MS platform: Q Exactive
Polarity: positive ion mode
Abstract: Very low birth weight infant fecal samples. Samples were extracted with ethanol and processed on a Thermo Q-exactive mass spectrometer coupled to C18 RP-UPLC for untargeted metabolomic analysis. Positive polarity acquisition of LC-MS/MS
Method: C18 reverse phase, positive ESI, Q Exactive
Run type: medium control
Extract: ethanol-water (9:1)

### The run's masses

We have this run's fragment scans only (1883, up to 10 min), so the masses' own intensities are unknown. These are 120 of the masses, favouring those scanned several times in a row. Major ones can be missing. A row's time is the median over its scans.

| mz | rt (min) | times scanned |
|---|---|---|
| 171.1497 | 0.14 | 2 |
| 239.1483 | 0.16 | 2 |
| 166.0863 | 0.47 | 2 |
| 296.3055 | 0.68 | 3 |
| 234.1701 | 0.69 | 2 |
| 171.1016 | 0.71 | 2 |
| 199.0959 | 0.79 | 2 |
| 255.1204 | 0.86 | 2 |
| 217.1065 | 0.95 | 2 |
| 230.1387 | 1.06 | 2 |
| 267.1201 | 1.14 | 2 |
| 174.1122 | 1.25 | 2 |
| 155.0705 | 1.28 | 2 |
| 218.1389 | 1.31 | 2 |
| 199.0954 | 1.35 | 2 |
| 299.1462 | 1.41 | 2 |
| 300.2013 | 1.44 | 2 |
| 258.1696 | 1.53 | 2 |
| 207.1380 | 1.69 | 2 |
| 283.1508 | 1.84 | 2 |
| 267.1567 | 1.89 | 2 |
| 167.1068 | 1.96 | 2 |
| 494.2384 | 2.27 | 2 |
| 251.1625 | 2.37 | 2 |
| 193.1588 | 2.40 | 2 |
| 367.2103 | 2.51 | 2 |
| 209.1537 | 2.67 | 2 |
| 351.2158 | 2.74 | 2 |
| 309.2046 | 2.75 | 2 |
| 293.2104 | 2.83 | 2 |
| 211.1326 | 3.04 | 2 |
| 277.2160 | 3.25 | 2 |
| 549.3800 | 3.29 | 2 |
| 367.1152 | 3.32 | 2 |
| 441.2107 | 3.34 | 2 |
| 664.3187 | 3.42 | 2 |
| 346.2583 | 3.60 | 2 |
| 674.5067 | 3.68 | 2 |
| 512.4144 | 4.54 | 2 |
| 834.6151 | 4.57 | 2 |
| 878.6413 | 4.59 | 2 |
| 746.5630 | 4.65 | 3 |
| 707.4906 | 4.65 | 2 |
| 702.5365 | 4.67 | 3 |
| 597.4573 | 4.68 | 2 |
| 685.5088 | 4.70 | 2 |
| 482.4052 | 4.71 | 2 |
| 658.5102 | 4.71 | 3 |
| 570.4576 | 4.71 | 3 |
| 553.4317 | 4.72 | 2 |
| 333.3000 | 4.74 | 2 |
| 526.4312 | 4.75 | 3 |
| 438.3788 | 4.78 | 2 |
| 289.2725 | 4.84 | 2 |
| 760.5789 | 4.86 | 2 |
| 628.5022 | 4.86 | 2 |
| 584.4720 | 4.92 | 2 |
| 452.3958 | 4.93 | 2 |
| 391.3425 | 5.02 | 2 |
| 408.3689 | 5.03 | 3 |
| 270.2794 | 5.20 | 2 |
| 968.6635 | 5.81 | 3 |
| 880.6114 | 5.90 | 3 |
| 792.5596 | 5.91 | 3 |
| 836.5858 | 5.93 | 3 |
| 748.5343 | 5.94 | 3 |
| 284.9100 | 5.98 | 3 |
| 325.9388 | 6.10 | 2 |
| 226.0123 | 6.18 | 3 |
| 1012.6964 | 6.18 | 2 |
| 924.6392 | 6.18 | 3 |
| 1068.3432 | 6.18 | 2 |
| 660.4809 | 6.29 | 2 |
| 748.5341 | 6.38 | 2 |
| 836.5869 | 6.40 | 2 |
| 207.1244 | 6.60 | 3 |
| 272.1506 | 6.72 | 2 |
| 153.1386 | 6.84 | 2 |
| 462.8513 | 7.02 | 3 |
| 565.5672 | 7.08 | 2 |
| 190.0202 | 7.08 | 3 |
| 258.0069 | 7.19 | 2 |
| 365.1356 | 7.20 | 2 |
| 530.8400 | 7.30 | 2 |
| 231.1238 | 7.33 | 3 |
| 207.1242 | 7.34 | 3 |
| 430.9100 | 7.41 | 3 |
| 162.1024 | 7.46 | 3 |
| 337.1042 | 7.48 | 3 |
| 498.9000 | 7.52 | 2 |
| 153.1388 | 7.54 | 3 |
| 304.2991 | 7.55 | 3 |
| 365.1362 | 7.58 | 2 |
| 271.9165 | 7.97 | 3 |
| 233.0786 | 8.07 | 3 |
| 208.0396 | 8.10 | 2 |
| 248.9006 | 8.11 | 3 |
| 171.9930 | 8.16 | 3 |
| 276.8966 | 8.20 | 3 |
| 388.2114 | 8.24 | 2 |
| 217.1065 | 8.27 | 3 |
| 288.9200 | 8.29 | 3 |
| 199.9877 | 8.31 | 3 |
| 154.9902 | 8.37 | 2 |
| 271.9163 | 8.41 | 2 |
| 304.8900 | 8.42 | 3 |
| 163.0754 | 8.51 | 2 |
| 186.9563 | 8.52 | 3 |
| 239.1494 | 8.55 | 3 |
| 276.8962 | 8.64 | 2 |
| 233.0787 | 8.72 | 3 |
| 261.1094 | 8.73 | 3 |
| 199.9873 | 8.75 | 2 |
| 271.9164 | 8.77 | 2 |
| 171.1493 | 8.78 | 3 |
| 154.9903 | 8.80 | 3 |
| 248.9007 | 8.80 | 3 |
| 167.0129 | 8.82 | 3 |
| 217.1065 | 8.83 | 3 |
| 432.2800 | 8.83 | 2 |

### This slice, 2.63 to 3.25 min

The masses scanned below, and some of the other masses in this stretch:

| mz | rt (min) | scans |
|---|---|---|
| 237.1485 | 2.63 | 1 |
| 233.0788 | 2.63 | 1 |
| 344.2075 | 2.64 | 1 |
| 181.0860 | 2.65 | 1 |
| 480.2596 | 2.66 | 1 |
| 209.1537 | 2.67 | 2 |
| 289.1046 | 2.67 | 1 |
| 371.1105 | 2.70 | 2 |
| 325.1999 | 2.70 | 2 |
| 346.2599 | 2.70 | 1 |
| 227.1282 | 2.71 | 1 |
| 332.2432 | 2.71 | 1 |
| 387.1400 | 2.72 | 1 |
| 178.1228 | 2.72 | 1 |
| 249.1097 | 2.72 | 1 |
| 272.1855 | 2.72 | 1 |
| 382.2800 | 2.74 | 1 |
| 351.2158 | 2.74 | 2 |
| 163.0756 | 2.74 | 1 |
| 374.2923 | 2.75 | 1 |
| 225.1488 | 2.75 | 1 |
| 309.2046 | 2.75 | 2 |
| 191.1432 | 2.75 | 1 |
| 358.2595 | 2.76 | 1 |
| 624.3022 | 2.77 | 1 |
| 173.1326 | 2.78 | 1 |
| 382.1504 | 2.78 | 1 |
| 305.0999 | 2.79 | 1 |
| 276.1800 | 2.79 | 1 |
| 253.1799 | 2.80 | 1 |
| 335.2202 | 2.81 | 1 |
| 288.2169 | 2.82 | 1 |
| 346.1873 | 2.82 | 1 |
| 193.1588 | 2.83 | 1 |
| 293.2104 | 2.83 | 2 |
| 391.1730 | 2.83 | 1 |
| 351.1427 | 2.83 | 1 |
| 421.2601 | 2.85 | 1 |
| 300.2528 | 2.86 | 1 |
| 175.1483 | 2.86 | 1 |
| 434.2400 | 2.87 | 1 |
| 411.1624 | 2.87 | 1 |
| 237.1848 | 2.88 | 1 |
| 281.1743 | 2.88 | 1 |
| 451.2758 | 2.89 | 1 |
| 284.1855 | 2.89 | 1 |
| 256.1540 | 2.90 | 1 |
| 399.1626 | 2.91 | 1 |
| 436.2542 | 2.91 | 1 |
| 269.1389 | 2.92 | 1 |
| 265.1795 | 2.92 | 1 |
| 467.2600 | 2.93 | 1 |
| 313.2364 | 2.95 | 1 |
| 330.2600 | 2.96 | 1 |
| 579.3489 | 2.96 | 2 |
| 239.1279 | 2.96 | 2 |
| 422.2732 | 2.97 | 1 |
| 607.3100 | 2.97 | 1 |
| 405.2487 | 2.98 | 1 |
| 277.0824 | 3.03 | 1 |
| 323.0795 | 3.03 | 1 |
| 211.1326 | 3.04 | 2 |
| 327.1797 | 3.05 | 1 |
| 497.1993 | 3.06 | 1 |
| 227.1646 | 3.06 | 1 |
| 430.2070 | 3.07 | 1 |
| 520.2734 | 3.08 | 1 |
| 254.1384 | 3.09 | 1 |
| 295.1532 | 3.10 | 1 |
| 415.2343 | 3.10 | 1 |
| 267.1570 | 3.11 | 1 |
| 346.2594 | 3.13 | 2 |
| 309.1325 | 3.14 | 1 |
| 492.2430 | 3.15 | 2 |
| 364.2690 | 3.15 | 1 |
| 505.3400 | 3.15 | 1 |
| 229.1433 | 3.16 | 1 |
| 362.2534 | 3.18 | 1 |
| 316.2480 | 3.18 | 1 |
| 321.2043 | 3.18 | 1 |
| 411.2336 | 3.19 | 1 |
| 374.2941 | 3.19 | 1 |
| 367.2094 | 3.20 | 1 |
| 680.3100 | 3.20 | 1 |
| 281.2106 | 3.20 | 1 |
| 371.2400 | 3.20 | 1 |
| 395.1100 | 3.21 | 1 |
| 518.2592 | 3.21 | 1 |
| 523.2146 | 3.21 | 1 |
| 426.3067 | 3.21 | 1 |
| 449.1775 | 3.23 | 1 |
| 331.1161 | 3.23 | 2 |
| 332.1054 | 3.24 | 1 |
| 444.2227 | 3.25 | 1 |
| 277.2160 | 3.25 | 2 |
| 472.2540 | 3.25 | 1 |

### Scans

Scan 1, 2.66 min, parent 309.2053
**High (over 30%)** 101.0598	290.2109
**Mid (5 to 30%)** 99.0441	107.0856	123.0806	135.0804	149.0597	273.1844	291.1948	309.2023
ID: Composition C18H29O4+; not identified further. Confidence 0.97.
Assigned peaks:
291.1948 = C18H27O3+
273.1844 = C18H25O2+
149.0597 = C9H9O2+
135.0804 = C9H11O+
123.0806 = C8H11O+
107.0856 = C8H11+
101.0598 = C5H9O2+
99.0441 = C5H7O2+

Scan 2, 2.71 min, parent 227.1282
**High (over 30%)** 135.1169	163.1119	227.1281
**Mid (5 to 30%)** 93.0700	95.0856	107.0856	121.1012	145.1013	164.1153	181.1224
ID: Composition C12H19O4+; not identified further. Confidence 1.00.
Assigned peaks:
227.1281 = C12H19O4+ (precursor)
181.1224 = C11H17O2+
163.1119 = C11H15O+
145.1013 = C11H13+
135.1169 = C10H15+
121.1012 = C9H13+
107.0856 = C8H11+
95.0856 = C7H11+
93.0700 = C7H9+

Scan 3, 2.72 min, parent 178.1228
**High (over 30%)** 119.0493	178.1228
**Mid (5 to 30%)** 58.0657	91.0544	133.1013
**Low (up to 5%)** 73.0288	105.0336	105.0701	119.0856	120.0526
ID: Composition C11H16NO+; not identified further. Confidence 1.00.
Candidates for C11H16NO [M]+, with the chance of each:
(2-formylphenyl)methyl-trimethylazanium, C[N+](C)(C)Cc1ccccc1C=O, p=16%
trimethyl(phenacyl)azanium, C[N+](C)(C)CC(=O)c1ccccc1, p=9%
(3-formylphenyl)methyl-trimethylazanium, C[N+](C)(C)Cc1cccc(C=O)c1, p=6%
not listed, p=69%
Assigned peaks:
178.1228 = C11H16NO+ (precursor)
133.1013 = C10H13+
119.0856 = C9H11+
119.0493 = C8H7O+
105.0336 = C7H5O+
91.0544 = C7H7+
58.0657 = C3H8N+

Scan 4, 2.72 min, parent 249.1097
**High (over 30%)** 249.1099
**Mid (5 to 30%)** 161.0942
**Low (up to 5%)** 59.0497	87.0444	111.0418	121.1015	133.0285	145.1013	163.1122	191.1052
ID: Ion C12H18NaO4+, likely [M+Na]+ of C12H18O4; structure open. Confidence 0.98.
Assigned peaks:
249.1099 = C12H18NaO4+ (precursor)
191.1052 = C10H16NaO2+
163.1122 = C11H15O+
161.0942 = C9H14NaO+
145.1013 = C11H13+
133.0285 = C8H5O2+
121.1015 = C9H13+
111.0418 = C4H8NaO2+
87.0444 = C4H7O2+
59.0497 = C3H7O+

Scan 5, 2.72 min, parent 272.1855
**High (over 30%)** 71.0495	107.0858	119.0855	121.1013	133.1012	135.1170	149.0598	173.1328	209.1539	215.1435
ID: Composition C14H26NO4+; not identified further. Confidence 0.91.
Assigned peaks:
209.1539 = C13H21O2+
173.1328 = C13H17+
149.0598 = C9H9O2+
135.1170 = C10H15+
133.1012 = C10H13+
121.1013 = C9H13+
119.0855 = C9H11+
107.0858 = C8H11+
71.0495 = C4H7O+

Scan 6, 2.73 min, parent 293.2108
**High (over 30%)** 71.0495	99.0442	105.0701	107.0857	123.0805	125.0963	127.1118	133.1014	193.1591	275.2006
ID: Composition C18H29O3+; not identified further. Confidence 1.00.
Assigned peaks:
275.2006 = C18H27O2+
193.1591 = C13H21O+
133.1014 = C10H13+
127.1118 = C8H15O+
125.0963 = C8H13O+
123.0805 = C8H11O+
107.0857 = C8H11+
105.0701 = C8H9+
99.0442 = C5H7O2+
71.0495 = C4H7O+

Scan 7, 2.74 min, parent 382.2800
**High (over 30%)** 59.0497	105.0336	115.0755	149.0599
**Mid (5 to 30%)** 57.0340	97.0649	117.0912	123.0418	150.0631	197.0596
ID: Ion C18H40NO7+, likely [M+NH4]+ of C18H36O7; structure open. Confidence 0.89.
Assigned peaks:
149.0599 = C9H9O2+
117.0912 = C6H13O2+
115.0755 = C6H11O2+
105.0336 = C7H5O+
97.0649 = C6H9O+
59.0497 = C3H7O+
57.0340 = C3H5O+

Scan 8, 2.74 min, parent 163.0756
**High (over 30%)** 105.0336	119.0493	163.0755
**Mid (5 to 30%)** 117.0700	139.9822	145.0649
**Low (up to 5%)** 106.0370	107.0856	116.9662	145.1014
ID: Composition C10H11O2+; not identified further. Confidence 1.00.
Assigned peaks:
163.0755 = C10H11O2+ (precursor)
145.0649 = C10H9O+
119.0493 = C8H7O+
117.0700 = C9H9+
107.0856 = C8H11+
105.0336 = C7H5O+

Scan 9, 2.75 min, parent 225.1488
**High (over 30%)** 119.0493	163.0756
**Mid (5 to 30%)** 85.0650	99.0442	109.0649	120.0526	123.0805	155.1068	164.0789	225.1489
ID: Composition C13H21O3+; not identified further. Confidence 1.00.
Assigned peaks:
225.1489 = C13H21O3+ (precursor)
163.0756 = C10H11O2+
155.1068 = C9H15O2+
123.0805 = C8H11O+
119.0493 = C8H7O+
109.0649 = C7H9O+
99.0442 = C5H7O2+
85.0650 = C5H9O+

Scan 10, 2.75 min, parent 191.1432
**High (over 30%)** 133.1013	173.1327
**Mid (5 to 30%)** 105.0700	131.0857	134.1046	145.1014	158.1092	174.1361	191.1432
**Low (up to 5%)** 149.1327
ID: Composition C13H19O+; not identified further. Confidence 1.00.
Assigned peaks:
191.1432 = C13H19O+ (precursor)
173.1327 = C13H17+
149.1327 = C11H17+
145.1014 = C11H13+
133.1013 = C10H13+
131.0857 = C10H11+
105.0700 = C8H9+

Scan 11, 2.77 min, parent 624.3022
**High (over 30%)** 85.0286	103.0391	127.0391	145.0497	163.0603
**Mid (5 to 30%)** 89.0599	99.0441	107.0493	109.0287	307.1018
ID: Ion C31H46NO12+, likely [M+NH4]+ of C31H42O12; structure open. Confidence 0.97. Class: Saccharolipids.
Candidates for C31H42O12 [M+NH4]+, with the chance of each:
CC(O)(CC(=O)O)CC(=O)OCC1OC(OC(CCCCc2ccc(O)cc2)CCc2ccc(O)cc2)C(O)C(O)C1O (in silico), p=15%
not listed, p=85%
Assigned peaks:
307.1018 = C12H19O9+
163.0603 = C6H11O5+
145.0497 = C6H9O4+
127.0391 = C6H7O3+
109.0287 = C6H5O2+
107.0493 = C7H7O+
103.0391 = C4H7O3+
99.0441 = C5H7O2+
89.0599 = C4H9O2+
85.0286 = C4H5O2+

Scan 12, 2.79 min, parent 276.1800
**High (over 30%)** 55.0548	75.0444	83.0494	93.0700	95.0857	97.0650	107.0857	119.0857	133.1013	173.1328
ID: Composition C13H26NO5+; not identified further. Another ion of the same compound would help confirm this. Confidence 0.90.
Assigned peaks:
133.1013 = C10H13+
119.0857 = C9H11+
107.0857 = C8H11+
97.0650 = C6H9O+
95.0857 = C7H11+
93.0700 = C7H9+
83.0494 = C5H7O+
75.0444 = C3H7O2+
55.0548 = C4H7+

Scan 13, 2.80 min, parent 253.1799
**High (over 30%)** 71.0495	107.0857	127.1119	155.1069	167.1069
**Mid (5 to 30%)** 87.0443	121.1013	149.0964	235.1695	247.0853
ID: Composition C15H25O3+; not identified further. Confidence 1.00.
Assigned peaks:
235.1695 = C15H23O2+
167.1069 = C10H15O2+
155.1069 = C9H15O2+
149.0964 = C10H13O+
127.1119 = C8H15O+
121.1013 = C9H13+
107.0857 = C8H11+
87.0443 = C4H7O2+
71.0495 = C4H7O+

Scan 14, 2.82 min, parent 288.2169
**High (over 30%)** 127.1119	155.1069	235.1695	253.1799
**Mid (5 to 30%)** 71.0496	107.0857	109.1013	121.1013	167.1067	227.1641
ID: Ion C15H30NO4+, likely [M+NH4]+ of C15H26O4; structure open. Confidence 0.96.
Assigned peaks:
253.1799 = C15H25O3+
235.1695 = C15H23O2+
227.1641 = C13H23O3+
155.1069 = C9H15O2+
127.1119 = C8H15O+
121.1013 = C9H13+
109.1013 = C8H13+
107.0857 = C8H11+
71.0496 = C4H7O+

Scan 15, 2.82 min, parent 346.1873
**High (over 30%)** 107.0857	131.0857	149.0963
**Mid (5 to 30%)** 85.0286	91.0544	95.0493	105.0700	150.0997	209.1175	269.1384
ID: Ion C16H28NO7+, likely [M+NH4]+ of C16H24O7; structure open. Confidence 1.00.
Assigned peaks:
269.1384 = C14H21O5+
209.1175 = C12H17O3+
149.0963 = C10H13O+
131.0857 = C10H11+
107.0857 = C8H11+
105.0700 = C8H9+
95.0493 = C6H7O+
91.0544 = C7H7+
85.0286 = C4H5O2+

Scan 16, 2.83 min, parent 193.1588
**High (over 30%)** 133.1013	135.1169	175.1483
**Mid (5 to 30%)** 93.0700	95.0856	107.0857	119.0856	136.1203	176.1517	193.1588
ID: Composition C13H21O+; not identified further. Confidence 1.00.
Assigned peaks:
193.1588 = C13H21O+ (precursor)
175.1483 = C13H19+
135.1169 = C10H15+
133.1013 = C10H13+
119.0856 = C9H11+
107.0857 = C8H11+
95.0856 = C7H11+
93.0700 = C7H9+

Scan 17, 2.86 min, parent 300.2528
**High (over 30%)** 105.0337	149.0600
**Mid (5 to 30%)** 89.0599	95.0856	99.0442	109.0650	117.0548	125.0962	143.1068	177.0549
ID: Ion formula probably C17H34NO3+. Confidence 0.58.
Assigned peaks:
143.1068 = C8H15O2+
125.0962 = C8H13O+
117.0548 = C5H9O3+
109.0650 = C7H9O+
105.0337 = C7H5O+
99.0442 = C5H7O2+
95.0856 = C7H11+

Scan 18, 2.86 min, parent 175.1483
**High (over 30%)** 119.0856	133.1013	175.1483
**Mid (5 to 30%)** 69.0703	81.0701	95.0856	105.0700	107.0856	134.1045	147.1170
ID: Composition C13H19+; not identified further. Confidence 1.00.
Assigned peaks:
175.1483 = C13H19+ (precursor)
147.1170 = C11H15+
133.1013 = C10H13+
119.0856 = C9H11+
107.0856 = C8H11+
105.0700 = C8H9+
95.0856 = C7H11+
81.0701 = C6H9+
69.0703 = C5H9+

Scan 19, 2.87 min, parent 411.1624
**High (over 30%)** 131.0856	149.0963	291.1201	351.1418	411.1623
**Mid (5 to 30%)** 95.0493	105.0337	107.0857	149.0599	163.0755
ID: Ion C18H28NaO9+, likely [M+Na]+ of C18H28O9; structure open. Confidence 0.95.
Assigned peaks:
411.1623 = C18H28NaO9+ (precursor)
351.1418 = C16H24NaO7+
291.1201 = C14H20NaO5+
163.0755 = C10H11O2+
149.0963 = C10H13O+
149.0599 = C9H9O2+
131.0856 = C10H11+
107.0857 = C8H11+
105.0337 = C7H5O+
95.0493 = C6H7O+

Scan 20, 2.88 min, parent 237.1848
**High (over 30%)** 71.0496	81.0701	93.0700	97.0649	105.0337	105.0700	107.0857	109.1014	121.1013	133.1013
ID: Composition C15H25O2+; not identified further. Confidence 1.00.
Assigned peaks:
133.1013 = C10H13+
121.1013 = C9H13+
109.1014 = C8H13+
107.0857 = C8H11+
105.0700 = C8H9+
105.0337 = C7H5O+
97.0649 = C6H9O+
93.0700 = C7H9+
81.0701 = C6H9+
71.0496 = C4H7O+

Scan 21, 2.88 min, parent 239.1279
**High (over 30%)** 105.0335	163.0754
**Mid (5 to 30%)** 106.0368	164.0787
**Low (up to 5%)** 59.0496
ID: Ion C13H19O4+, likely [M+H]+ of C13H18O4; structure open. Confidence 0.96. Class: Benzene and substituted derivatives.
Assigned peaks:
163.0754 = C10H11O2+
105.0335 = C7H5O+

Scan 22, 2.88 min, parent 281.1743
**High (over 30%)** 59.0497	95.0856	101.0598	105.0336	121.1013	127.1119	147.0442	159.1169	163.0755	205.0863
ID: Composition C16H25O4+; not identified further. Confidence 1.00.
Assigned peaks:
163.0755 = C10H11O2+
159.1169 = C12H15+
147.0442 = C9H7O2+
127.1119 = C8H15O+
121.1013 = C9H13+
105.0336 = C7H5O+
101.0598 = C5H9O2+
95.0856 = C7H11+
59.0497 = C3H7O+

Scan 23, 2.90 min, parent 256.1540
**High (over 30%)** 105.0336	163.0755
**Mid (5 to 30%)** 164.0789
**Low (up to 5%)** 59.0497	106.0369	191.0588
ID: Composition C13H22NO4+; not identified further. Confidence 1.00. Class: Benzene and substituted derivatives.
Assigned peaks:
163.0755 = C10H11O2+
105.0336 = C7H5O+

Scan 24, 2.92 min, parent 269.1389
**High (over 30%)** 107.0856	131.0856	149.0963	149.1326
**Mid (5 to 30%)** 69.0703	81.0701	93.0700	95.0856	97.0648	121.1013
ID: Ion C14H21O5+, likely [M+H]+ of C14H20O5; structure open. Confidence 0.92.
Assigned peaks:
149.1326 = C11H17+
149.0963 = C10H13O+
131.0856 = C10H11+
121.1013 = C9H13+
107.0856 = C8H11+
97.0648 = C6H9O+
95.0856 = C7H11+
93.0700 = C7H9+
81.0701 = C6H9+
69.0703 = C5H9+

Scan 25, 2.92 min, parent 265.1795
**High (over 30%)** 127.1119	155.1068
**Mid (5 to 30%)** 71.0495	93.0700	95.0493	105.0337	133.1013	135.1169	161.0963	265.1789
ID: Composition C16H25O3+; not identified further. Confidence 0.98.
Assigned peaks:
265.1789 = C16H25O3+ (precursor)
161.0963 = C11H13O+
155.1068 = C9H15O2+
135.1169 = C10H15+
133.1013 = C10H13+
127.1119 = C8H15O+
105.0337 = C7H5O+
95.0493 = C6H7O+
93.0700 = C7H9+
71.0495 = C4H7O+

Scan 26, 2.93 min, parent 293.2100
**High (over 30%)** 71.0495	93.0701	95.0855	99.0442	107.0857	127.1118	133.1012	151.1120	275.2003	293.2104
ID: Composition C18H29O3+; not identified further. Confidence 1.00. Class: Fatty Acyls.
Assigned peaks:
293.2104 = C18H29O3+ (precursor)
275.2003 = C18H27O2+
151.1120 = C10H15O+
133.1012 = C10H13+
127.1118 = C8H15O+
107.0857 = C8H11+
99.0442 = C5H7O2+
95.0855 = C7H11+
93.0701 = C7H9+
71.0495 = C4H7O+

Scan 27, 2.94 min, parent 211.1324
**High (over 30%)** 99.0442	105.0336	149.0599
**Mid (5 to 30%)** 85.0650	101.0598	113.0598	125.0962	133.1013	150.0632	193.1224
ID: Composition C12H19O3+; not identified further. Confidence 1.00.
Assigned peaks:
193.1224 = C12H17O2+
149.0599 = C9H9O2+
133.1013 = C10H13+
125.0962 = C8H13O+
113.0598 = C6H9O2+
105.0336 = C7H5O+
101.0598 = C5H9O2+
99.0442 = C5H7O2+
85.0650 = C5H9O+

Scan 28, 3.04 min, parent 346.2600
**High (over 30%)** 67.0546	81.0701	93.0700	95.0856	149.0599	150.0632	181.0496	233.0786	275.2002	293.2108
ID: Ion C18H36NO5+, likely [M+NH4]+ of C18H32O5; structure open. Confidence 0.95.
Assigned peaks:
293.2108 = C18H29O3+
275.2002 = C18H27O2+
149.0599 = C9H9O2+
95.0856 = C7H11+
93.0700 = C7H9+
81.0701 = C6H9+
67.0546 = C5H7+

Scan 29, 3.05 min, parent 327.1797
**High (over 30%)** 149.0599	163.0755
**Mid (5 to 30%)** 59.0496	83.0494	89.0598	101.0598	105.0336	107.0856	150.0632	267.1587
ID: Ion C17H27O6+, likely [M+H]+ of C17H26O6; structure open. Confidence 0.78.
Assigned peaks:
267.1587 = C15H23O4+
163.0755 = C10H11O2+
149.0599 = C9H9O2+
107.0856 = C8H11+
105.0336 = C7H5O+
101.0598 = C5H9O2+
89.0598 = C4H9O2+
83.0494 = C5H7O+
59.0496 = C3H7O+

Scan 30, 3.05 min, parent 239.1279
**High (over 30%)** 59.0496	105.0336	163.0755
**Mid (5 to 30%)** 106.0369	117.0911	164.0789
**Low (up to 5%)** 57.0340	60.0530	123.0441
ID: Ion C13H19O4+, likely [M+H]+ of C13H18O4; structure open. Confidence 0.99. Class: Benzene and substituted derivatives.
Candidates for C13H18O4 [M+H]+, with the chance of each:
1-(1-hydroxypropan-2-yloxy)propan-2-yl benzoate, CC(CO)OCC(C)OC(=O)c1ccccc1, p=5%
3-(3-hydroxypropoxy)propyl benzoate, O=C(OCCCOCCCO)c1ccccc1, p=4%
1-(2-hydroxypropoxy)propan-2-yl benzoate, CC(O)COCC(C)OC(=O)c1ccccc1, p=3%
not listed, p=88%
Assigned peaks:
163.0755 = C10H11O2+
117.0911 = C6H13O2+
105.0336 = C7H5O+
59.0496 = C3H7O+
57.0340 = C3H5O+

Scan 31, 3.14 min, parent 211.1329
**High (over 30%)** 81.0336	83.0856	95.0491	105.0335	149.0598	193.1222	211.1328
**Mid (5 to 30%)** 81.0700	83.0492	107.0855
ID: Composition C12H19O3+; not identified further. Confidence 1.00.
Assigned peaks:
211.1328 = C12H19O3+ (precursor)
193.1222 = C12H17O2+
149.0598 = C9H9O2+
107.0855 = C8H11+
105.0335 = C7H5O+
95.0491 = C6H7O+
83.0856 = C6H11+
83.0492 = C5H7O+
81.0700 = C6H9+
81.0336 = C5H5O+

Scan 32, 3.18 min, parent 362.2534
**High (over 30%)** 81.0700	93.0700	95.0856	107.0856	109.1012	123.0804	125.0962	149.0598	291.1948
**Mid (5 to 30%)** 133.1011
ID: Ion formula probably C18H36NO6+. Confidence 0.79.
Candidates for C18H32O6 [M+NH4]+, with the chance of each:
FA 18:2+4O, CCC(O)C1CC(O)C(C=CC(O)CCCCCCCC(=O)O)O1, p=13%
delta14-9-PhytoF, CCC(O)C=CC(O)C1CC(O)C(CCCCCCCC(=O)O)O1, p=10%
delta10-13-PhytoF, CCC1OC(C(O)C=CC(O)CCCCCCCC(=O)O)CC1O, p=7%
not listed, p=70%
Assigned peaks:
291.1948 = C18H27O3+
149.0598 = C9H9O2+
133.1011 = C10H13+
125.0962 = C8H13O+
123.0804 = C8H11O+
109.1012 = C8H13+
107.0856 = C8H11+
95.0856 = C7H11+
93.0700 = C7H9+
81.0700 = C6H9+

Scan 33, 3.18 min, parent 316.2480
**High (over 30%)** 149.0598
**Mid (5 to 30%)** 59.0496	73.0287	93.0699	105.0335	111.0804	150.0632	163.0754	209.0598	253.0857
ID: Ion formula probably C17H34NO4+. A better scan would help confirm this. Confidence 0.82.
Assigned peaks:
163.0754 = C10H11O2+
149.0598 = C9H9O2+
111.0804 = C7H11O+
105.0335 = C7H5O+
93.0699 = C7H9+
73.0287 = C3H5O2+
59.0496 = C3H7O+

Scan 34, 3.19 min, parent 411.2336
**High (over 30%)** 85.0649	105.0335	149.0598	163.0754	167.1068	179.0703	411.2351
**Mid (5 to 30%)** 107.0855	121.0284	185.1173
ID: Candidate ion formulas, none certain: C17H35N2O9+, score 0.31. Small ions: 107.0855 C8H11+.

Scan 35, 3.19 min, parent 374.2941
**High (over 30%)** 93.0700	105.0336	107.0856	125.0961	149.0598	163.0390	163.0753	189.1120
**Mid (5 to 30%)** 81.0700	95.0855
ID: Small ions: 107.0856 C8H11+, 95.0855 C7H11+, 93.0700 C7H9+, 81.0700 C6H9+.

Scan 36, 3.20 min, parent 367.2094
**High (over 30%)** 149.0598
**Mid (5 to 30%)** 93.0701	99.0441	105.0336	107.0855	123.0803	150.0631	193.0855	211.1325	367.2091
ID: Ion formula probably C20H31O6+. A better scan would help confirm this. Confidence 0.55.
Assigned peaks:
367.2091 = C20H31O6+ (precursor)
211.1325 = C12H19O3+
193.0855 = C11H13O3+
149.0598 = C9H9O2+
123.0803 = C8H11O+
107.0855 = C8H11+
105.0336 = C7H5O+
99.0441 = C5H7O2+
93.0701 = C7H9+

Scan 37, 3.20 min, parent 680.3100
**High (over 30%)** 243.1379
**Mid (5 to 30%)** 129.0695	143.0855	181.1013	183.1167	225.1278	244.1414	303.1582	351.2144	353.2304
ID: Small ions: 143.0855 C11H11+, 129.0695 C10H9+.

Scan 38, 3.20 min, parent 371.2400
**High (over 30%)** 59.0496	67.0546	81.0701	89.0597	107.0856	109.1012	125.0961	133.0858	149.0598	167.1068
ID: Small ions: 109.1012 C8H13+, 107.0856 C8H11+, 89.0597 C4H9O2+, 81.0701 C6H9+, 67.0546 C5H7+, 59.0496 C3H7O+. Often a marker: 89.0597 (polyethylene glycol unit); isomers are possible.

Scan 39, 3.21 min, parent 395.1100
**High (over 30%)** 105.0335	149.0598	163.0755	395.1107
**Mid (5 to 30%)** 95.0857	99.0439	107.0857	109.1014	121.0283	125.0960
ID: Ion formula probably C20H20NaO7+. Confidence 0.84.
Assigned peaks:
395.1107 = C20H20NaO7+ (precursor)
163.0755 = C10H11O2+
149.0598 = C9H9O2+
125.0960 = C8H13O+
121.0283 = C7H5O2+
109.1014 = C8H13+
107.0857 = C8H11+
105.0335 = C7H5O+
99.0439 = C5H7O2+
95.0857 = C7H11+

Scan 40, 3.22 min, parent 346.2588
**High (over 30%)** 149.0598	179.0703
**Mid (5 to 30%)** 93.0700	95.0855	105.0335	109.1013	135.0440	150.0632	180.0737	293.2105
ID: Ion C18H36NO5+, likely [M+NH4]+ of C18H32O5; structure open. Confidence 0.93.
Assigned peaks:
293.2105 = C18H29O3+
179.0703 = C10H11O3+
149.0598 = C9H9O2+
135.0440 = C8H7O2+
109.1013 = C8H13+
105.0335 = C7H5O+
95.0855 = C7H11+
93.0700 = C7H9+

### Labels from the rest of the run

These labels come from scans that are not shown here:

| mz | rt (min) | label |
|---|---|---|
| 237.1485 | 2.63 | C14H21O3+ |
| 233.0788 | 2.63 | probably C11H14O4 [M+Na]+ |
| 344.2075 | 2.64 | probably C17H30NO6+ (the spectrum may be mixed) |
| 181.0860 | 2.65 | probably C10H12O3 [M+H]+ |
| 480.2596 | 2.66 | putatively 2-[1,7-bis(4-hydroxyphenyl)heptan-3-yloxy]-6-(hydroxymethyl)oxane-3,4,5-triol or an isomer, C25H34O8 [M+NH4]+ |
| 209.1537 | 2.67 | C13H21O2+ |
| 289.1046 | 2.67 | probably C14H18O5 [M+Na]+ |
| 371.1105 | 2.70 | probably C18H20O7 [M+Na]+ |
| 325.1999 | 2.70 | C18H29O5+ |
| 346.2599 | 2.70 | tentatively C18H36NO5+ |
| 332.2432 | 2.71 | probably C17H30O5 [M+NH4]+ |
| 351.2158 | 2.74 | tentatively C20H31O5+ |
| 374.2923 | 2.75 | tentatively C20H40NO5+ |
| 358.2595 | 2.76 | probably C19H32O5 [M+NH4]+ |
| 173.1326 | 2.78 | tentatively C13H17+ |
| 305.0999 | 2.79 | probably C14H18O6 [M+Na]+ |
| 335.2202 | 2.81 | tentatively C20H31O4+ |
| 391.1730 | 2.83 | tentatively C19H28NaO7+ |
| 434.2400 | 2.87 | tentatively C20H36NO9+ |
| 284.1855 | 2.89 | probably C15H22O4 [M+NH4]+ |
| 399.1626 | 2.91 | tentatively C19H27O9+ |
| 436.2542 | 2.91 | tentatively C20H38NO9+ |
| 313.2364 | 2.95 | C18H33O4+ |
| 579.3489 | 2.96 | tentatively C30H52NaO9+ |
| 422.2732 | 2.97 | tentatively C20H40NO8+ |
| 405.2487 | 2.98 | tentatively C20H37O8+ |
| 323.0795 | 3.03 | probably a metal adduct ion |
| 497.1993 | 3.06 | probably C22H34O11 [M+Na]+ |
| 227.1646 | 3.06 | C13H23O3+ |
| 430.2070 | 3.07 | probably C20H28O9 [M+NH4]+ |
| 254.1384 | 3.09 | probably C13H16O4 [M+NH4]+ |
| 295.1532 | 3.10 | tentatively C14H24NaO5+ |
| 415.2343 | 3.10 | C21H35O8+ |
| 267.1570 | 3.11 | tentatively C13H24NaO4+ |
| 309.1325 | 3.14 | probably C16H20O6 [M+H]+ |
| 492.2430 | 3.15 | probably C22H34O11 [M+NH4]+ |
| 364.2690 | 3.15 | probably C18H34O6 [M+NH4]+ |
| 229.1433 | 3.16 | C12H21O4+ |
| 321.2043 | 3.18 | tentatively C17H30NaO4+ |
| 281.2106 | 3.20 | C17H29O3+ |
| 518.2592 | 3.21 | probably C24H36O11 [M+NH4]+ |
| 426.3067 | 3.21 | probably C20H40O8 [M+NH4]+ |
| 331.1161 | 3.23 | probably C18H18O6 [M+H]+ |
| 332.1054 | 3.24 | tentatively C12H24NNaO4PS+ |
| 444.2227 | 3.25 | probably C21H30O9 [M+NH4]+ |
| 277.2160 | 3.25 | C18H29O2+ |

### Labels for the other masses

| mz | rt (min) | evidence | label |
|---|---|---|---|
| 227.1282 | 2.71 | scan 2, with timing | probably [M+H]+ of the molecule that gives 249.1097 (C12H18O4) |
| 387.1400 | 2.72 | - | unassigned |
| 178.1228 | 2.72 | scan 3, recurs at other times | C11H16NO+ (perhaps background, or a peak's tail) |
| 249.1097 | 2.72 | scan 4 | probably C12H18O4 [M+Na]+ |
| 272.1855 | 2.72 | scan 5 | C14H26NO4+ |
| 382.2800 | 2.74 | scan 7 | probably C18H36O7 [M+NH4]+ |
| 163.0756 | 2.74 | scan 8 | C10H11O2+ |
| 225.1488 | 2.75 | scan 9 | C13H21O3+ |
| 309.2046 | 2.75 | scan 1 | C18H29O4+ |
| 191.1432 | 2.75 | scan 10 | C13H19O+ |
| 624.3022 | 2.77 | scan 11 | probably C31H42O12 [M+NH4]+ |
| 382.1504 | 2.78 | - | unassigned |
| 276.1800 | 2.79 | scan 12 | probably C13H26NO5+ |
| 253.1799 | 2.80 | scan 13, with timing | probably [M+H-H2O]+ of the molecule that gives 288.2169 (C15H26O4) |
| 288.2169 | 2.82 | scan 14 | probably C15H26O4 [M+NH4]+ |
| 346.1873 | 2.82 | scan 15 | probably C16H24O7 [M+NH4]+ |
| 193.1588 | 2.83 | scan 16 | C13H21O+ |
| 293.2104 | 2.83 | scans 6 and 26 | C18H29O3+ |
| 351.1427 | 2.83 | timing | probably [M+Na]+ of the molecule that gives 346.1873 (C16H24O7) |
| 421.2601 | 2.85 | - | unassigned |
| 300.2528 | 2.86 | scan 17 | tentatively C17H34NO3+ |
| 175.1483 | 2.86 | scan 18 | C13H19+ |
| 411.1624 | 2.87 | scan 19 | probably C18H28O9 [M+Na]+ |
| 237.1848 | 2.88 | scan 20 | C15H25O2+ |
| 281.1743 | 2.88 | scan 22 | C16H25O4+ |
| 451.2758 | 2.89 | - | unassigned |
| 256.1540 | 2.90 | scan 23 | C13H22NO4+ |
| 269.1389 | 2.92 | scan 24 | probably C14H20O5 [M+H]+ |
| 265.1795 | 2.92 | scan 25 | C16H25O3+ |
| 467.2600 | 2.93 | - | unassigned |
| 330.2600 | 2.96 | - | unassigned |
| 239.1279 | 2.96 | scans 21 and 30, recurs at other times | probably C13H18O4 [M+H]+ (perhaps background, or a peak's tail) |
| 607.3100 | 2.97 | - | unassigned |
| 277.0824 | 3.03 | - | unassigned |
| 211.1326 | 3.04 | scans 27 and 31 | C12H19O3+ |
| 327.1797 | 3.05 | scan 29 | probably C17H26O6 [M+H]+ |
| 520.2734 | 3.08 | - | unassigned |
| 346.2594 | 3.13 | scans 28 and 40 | probably C18H32O5 [M+NH4]+ |
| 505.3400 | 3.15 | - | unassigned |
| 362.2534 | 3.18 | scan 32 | tentatively C18H36NO6+ |
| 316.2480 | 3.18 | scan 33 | tentatively C17H34NO4+ |
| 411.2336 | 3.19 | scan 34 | unassigned |
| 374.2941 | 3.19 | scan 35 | unassigned |
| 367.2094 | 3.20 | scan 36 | tentatively C20H31O6+ |
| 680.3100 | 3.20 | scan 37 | unassigned |
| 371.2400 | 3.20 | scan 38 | unassigned |
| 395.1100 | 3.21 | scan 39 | tentatively C20H20NaO7+ |
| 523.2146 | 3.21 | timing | probably [M+Na]+ of the molecule that gives 518.2592 (C24H36O11) |
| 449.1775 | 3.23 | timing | probably [M+Na]+ of the molecule that gives 444.2227 (C21H30O9) |
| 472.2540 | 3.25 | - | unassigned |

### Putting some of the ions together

- At 2.72 min, 2 masses probably come from one molecule, C12H18O4: 249.1097 [M+Na]+ and 227.1282 [M+H]+.
- At 2.82 min, 2 masses probably come from one molecule, C15H26O4: 288.2169 [M+NH4]+ and 253.1799 [M+H-H2O]+.
- At 2.82 min, 2 masses probably come from one molecule, C16H24O7: 346.1873 [M+NH4]+ and 351.1427 [M+Na]+.
- At 3.21 min, 2 masses probably come from one molecule, C24H36O11: 518.2592 [M+NH4]+ and 523.2146 [M+Na]+.
- At 3.25 min, 2 masses probably come from one molecule, C21H30O9: 444.2227 [M+NH4]+ and 449.1775 [M+Na]+.